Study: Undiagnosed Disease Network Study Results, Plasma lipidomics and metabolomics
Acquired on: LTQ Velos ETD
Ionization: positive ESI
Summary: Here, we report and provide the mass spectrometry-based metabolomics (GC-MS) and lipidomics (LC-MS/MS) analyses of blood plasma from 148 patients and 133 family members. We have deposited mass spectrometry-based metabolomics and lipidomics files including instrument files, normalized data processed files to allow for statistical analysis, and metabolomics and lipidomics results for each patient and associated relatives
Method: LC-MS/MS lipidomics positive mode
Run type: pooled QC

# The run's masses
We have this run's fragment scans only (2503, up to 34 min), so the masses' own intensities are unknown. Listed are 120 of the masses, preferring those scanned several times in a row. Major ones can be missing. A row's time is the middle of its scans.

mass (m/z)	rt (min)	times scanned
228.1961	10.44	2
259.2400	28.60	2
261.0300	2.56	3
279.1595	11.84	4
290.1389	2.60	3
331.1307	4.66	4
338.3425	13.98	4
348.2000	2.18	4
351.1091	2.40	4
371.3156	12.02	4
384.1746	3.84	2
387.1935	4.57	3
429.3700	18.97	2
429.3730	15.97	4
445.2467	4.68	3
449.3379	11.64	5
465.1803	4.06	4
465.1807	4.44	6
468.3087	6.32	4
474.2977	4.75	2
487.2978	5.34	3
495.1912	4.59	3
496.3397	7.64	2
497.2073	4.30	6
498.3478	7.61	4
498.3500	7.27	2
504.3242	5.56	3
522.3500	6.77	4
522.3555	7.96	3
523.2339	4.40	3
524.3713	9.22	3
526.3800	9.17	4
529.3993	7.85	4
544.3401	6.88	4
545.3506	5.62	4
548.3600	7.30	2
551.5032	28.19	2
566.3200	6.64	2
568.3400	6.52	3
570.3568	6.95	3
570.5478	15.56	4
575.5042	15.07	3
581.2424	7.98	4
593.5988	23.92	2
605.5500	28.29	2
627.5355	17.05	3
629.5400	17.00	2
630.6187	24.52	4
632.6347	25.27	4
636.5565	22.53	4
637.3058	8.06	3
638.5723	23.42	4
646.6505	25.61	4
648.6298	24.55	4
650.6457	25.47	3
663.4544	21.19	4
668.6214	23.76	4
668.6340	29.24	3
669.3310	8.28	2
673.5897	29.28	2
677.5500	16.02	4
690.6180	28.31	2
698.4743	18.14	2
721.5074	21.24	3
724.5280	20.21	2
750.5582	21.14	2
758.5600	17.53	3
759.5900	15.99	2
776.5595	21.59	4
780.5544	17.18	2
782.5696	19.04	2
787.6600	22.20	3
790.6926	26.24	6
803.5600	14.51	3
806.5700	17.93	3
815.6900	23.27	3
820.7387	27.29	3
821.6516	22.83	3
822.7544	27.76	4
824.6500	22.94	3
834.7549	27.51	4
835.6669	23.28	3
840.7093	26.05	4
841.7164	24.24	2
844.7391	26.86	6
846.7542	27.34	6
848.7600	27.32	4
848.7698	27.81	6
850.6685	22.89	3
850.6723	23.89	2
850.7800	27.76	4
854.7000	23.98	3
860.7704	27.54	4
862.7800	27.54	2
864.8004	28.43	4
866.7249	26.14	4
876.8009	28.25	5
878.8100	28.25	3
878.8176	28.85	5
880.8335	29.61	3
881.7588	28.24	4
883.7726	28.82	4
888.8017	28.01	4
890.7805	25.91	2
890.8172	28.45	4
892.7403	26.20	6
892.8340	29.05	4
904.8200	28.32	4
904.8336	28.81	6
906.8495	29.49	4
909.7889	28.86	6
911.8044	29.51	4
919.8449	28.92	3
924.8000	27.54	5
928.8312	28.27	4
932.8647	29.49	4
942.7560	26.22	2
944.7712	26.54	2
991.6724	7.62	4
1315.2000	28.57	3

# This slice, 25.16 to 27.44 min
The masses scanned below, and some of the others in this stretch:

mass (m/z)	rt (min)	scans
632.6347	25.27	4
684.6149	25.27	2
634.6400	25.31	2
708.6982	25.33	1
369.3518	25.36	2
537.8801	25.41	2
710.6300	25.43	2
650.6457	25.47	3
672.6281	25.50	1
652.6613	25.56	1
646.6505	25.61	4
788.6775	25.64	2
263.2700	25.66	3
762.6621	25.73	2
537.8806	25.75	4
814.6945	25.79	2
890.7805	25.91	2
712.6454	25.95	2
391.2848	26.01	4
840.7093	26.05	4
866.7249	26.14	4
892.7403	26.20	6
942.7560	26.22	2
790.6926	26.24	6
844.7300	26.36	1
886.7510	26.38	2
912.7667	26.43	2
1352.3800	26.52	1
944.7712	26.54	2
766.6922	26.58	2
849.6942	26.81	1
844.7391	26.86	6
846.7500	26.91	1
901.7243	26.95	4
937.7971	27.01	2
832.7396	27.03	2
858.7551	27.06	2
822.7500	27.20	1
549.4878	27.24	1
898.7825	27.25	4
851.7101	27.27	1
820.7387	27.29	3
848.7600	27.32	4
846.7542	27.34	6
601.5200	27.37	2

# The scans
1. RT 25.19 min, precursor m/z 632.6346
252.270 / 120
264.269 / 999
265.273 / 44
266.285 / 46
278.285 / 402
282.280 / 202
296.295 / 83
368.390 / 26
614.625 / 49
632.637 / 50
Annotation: [M+H-H2O]+ of Cer 42:1;O2, C42H83NO3 (rule-based lipid annotation). Only the total of carbons and double bonds is known.
Peaks: m/z 252.270 C17H34N+; m/z 264.269 C18H34N+; m/z 266.285 C18H36N+; m/z 278.285 C19H36N+; m/z 282.280 C18H36NO+; m/z 296.295 C19H38NO+; m/z 614.625 C42H80NO+; m/z 632.637 C42H82NO2+ (precursor)

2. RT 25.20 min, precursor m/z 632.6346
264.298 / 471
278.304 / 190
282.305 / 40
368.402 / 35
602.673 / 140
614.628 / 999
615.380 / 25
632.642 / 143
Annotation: Probably Cer 42:1;O2, C42H83NO3, as [M+H-H2O]+. This scan alone may not settle the call. Estimated probability 0.73.
Peaks: m/z 614.628 C42H80NO+; m/z 632.642 C42H82NO2+ (precursor)

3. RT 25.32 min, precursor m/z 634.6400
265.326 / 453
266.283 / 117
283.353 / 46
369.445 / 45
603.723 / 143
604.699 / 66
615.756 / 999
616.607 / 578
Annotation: Ion formula probably C42H82NO2+. The selected precursor is its M+2 isotope peak.

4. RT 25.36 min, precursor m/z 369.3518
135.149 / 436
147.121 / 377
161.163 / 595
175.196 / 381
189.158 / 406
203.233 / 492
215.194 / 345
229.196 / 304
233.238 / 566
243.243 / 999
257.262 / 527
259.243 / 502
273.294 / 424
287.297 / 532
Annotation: Ion formula probably C27H45+. Some main peaks are unassigned, so the spectrum may be mixed.

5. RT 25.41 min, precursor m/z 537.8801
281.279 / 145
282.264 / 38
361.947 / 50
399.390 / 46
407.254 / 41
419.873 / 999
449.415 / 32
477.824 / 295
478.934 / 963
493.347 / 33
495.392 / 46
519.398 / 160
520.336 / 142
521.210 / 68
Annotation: Likely inorganic or metal-containing ion. This scan alone may not settle the call. Estimated probability 0.77.

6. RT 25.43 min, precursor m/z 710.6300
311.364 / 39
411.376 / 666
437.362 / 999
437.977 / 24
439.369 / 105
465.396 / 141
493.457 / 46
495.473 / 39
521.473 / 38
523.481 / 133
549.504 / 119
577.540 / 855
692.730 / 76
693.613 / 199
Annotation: C43H84NO6+; most likely C43H80O6 as [M+NH4]+. No structure assigned.

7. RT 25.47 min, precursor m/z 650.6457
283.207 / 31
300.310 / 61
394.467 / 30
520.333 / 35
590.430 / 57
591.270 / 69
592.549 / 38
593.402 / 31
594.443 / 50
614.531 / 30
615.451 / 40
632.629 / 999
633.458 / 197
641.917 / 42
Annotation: Ion formula probably C42H84NO3+.

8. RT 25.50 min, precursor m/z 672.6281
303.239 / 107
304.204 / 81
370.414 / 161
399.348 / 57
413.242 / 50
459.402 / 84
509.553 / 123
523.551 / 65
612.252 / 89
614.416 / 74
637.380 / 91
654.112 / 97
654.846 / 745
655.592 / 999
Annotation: Ion formula C42H83NNaO3+; adduct and structure open. This ion alone may not settle the call.

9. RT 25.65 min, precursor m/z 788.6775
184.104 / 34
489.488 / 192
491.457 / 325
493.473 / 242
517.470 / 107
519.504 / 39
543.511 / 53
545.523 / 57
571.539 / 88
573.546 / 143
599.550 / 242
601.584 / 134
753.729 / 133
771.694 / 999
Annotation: Ion formula C49H90NO6+; adduct and structure open. This scan alone may not settle the call.

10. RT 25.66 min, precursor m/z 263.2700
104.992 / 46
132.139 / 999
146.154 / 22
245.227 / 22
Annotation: Ion formula probably C14H35N2O2+. Estimated probability 0.74.
Peaks: m/z 132.139 C7H18NO+

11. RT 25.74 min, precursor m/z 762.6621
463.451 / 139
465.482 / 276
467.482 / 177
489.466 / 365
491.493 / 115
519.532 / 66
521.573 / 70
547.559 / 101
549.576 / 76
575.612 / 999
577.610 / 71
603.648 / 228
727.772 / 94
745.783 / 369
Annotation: Ion formula probably C47H88NO6+.
Peaks: m/z 463.451 C31H59O2+; m/z 467.482 C31H63O2+; m/z 489.466 C33H61O2+; m/z 575.612 C40H79O+; m/z 603.648 C42H83O+

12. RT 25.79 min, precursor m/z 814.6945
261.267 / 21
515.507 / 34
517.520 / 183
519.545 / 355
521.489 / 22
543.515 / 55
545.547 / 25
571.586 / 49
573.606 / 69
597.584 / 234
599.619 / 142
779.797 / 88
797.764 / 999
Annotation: Ion formula C51H92NO6+; adduct and structure open. This scan alone may not settle the call. Some main peaks are unassigned, so the spectrum may be mixed.

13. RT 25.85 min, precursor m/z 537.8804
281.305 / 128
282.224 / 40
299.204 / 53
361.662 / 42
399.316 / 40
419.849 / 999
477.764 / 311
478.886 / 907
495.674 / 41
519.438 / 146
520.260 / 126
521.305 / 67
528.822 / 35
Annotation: Likely inorganic or metal-containing ion. This scan alone may not settle the call. Estimated probability 0.78.

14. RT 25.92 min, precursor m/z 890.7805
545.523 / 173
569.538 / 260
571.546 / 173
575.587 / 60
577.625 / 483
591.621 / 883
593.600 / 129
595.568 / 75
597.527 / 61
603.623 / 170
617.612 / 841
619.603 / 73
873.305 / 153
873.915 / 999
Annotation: Ion formula C55H104NO7+; adduct and structure open. This scan alone may not settle the call.

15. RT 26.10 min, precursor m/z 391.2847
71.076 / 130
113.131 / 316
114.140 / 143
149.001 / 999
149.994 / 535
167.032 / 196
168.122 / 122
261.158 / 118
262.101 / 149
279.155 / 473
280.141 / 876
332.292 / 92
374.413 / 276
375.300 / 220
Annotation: Ion formula probably C24H39O4+. Some main peaks are unassigned, so the spectrum may be mixed.

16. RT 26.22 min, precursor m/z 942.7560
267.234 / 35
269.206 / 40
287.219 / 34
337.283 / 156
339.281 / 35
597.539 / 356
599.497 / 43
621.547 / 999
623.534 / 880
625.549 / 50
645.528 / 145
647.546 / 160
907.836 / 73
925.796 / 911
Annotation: Ion formula probably C61H100NO6+. This scan alone may not settle the call.

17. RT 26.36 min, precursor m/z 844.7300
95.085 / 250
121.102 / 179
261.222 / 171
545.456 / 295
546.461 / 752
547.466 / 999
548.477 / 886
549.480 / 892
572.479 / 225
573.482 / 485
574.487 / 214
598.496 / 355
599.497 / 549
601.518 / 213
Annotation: Ion formula C53H96NO6+; adduct and structure open. The selected precursor is its M+2 isotope peak.

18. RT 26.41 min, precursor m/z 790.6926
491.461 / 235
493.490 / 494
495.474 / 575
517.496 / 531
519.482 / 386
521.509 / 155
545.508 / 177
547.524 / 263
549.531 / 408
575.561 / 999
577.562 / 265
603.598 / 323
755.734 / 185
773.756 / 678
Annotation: Ion formula probably C49H92NO6+.

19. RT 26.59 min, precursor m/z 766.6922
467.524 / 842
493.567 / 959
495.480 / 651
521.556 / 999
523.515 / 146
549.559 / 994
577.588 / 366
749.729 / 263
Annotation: Ion formula probably C47H92NO6+. Estimated probability 0.64.
Peaks: m/z 495.480 C32H63O3+; m/z 549.559 C37H73O2+

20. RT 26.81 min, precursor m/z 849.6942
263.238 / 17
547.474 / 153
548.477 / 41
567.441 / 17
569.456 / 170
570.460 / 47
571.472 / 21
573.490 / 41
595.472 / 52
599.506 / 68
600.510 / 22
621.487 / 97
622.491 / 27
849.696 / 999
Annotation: Ion formula probably C53H94NaO6+.
Peaks: m/z 263.238 C18H31O+; m/z 547.474 C35H63O4+; m/z 599.506 C39H67O4+; m/z 621.487 C39H66NaO4+; m/z 849.696 C53H94NaO6+ (precursor)

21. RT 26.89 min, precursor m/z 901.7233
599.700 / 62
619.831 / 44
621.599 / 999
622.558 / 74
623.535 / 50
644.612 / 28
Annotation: Ion formula probably C57H98NaO6+.
Peaks: m/z 623.535 C40H72NaO3+

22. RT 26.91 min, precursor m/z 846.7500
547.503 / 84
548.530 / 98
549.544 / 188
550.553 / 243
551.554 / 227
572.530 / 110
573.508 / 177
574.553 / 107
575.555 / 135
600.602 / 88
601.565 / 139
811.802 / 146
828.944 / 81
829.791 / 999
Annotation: Ion formula probably C53H100NO6+. This scan alone may not settle the call.

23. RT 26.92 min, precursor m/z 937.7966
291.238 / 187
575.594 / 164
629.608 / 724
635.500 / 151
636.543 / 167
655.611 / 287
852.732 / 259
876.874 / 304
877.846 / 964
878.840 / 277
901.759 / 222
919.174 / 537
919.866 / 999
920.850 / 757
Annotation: Ion formula probably C59H105N2O6+. This ion alone may not settle the call.

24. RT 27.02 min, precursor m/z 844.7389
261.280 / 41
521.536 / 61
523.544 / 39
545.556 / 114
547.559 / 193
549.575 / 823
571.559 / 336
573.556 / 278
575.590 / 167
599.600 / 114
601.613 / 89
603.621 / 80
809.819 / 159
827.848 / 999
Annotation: Ion formula probably C53H98NO6+. This scan alone may not settle the call. Some main peaks are unassigned, so the spectrum may be mixed.

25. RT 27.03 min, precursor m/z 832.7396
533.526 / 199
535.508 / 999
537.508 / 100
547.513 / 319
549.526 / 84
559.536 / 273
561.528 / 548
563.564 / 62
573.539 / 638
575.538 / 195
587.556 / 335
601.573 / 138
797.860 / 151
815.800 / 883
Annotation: Ion formula probably C52H98NO6+.

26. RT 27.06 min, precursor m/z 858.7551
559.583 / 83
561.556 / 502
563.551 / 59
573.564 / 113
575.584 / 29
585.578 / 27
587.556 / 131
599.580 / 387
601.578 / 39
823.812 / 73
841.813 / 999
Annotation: Ion formula probably C54H100NO6+.

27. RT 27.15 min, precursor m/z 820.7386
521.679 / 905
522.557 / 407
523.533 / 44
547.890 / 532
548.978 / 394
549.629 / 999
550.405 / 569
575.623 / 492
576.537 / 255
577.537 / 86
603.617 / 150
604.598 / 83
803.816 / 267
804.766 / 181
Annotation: Ion formula probably C51H98NO6+. This scan alone may not settle the call.

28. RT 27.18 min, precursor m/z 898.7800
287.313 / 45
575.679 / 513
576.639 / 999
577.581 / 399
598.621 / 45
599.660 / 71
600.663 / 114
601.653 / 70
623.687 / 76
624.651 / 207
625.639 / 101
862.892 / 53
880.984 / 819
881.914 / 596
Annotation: Ion formula C57H104NO6+; adduct and structure open. This scan alone may not settle the call.

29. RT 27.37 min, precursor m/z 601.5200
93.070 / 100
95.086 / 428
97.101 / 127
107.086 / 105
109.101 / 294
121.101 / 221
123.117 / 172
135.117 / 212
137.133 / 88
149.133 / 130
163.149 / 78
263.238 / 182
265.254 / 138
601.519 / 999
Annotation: C39H69O4+; most likely C39H70O5 as [M+H-H2O]+. No structure assigned. Estimated probability 0.85.
Peaks: m/z 93.070 C7H9+; m/z 95.086 C7H11+; m/z 97.101 C7H13+; m/z 107.086 C8H11+; m/z 109.101 C8H13+; m/z 121.101 C9H13+; m/z 123.117 C9H15+; m/z 135.117 C10H15+; m/z 137.133 C10H17+; m/z 149.133 C11H17+; m/z 163.149 C12H19+; m/z 263.238 C18H31O+; m/z 265.254 C18H33O+; m/z 601.519 C39H69O4+ (precursor)

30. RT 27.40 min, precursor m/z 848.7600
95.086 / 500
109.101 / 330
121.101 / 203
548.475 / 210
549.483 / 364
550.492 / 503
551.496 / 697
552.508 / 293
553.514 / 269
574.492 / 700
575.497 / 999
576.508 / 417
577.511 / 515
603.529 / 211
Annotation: Ion formula C53H100NO6+; adduct and structure open. The selected precursor is its M+2 isotope peak.

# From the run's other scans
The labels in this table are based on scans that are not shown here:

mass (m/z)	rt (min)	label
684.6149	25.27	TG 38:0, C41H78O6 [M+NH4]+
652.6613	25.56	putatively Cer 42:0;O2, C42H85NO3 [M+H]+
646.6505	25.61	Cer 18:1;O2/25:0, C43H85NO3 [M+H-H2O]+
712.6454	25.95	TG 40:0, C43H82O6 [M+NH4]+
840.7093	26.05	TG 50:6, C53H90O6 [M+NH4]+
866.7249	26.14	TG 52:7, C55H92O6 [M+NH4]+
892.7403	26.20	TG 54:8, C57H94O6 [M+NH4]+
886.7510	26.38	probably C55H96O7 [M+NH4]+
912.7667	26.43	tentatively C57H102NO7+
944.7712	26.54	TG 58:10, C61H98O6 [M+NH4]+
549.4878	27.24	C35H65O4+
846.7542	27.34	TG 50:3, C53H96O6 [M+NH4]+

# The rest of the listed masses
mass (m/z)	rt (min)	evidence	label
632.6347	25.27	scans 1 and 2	Cer 42:1;O2, C42H83NO3 [M+H-H2O]+
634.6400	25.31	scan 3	perhaps an isotope peak of C42H82NO2+
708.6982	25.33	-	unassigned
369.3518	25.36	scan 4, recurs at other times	tentatively C27H45+ (the spectrum may be mixed) (perhaps background, or a peak's tail)
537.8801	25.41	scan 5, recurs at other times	probably an inorganic or metal-containing ion (perhaps background, or a peak's tail)
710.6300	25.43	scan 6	probably C43H80O6 [M+NH4]+
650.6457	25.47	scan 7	tentatively C42H84NO3+
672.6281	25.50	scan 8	probably C42H83NNaO3+
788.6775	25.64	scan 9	probably C49H90NO6+
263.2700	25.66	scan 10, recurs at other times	tentatively C14H35N2O2+ (perhaps background, or a peak's tail)
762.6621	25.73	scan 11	tentatively C47H88NO6+
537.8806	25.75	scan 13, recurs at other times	probably an inorganic or metal-containing ion (perhaps background, or a peak's tail)
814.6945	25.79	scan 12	probably C51H92NO6+ (the spectrum may be mixed)
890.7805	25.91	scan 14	probably C55H104NO7+
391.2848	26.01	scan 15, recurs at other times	tentatively C24H39O4+ (the spectrum may be mixed) (perhaps background, or a peak's tail)
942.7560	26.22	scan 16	tentatively C61H100NO6+
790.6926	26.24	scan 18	tentatively C49H92NO6+
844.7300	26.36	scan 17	perhaps an isotope peak of C53H96NO6+
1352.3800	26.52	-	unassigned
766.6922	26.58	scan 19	tentatively C47H92NO6+
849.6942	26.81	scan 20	tentatively C53H94NaO6+
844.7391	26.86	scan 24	tentatively C53H98NO6+ (the spectrum may be mixed)
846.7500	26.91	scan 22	tentatively C53H100NO6+
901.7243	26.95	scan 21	tentatively C57H98NaO6+
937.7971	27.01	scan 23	tentatively C59H105N2O6+
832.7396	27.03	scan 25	tentatively C52H98NO6+
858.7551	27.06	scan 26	tentatively C54H100NO6+
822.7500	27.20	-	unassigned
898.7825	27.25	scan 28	probably C57H104NO6+
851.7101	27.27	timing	probably [M+Na]+ of the molecule that gives 846.7542 (TG 50:3)
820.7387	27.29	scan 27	tentatively C51H98NO6+
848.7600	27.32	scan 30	perhaps an isotope peak of C53H100NO6+
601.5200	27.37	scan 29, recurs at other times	probably C39H70O5 [M+H-H2O]+ (perhaps background, or a peak's tail)

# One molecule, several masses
- At 27.34 min, 2 masses probably come from one molecule, TG 50:3 (C53H96O6): 846.7542 [M+NH4]+ and 851.7101 [M+Na]+.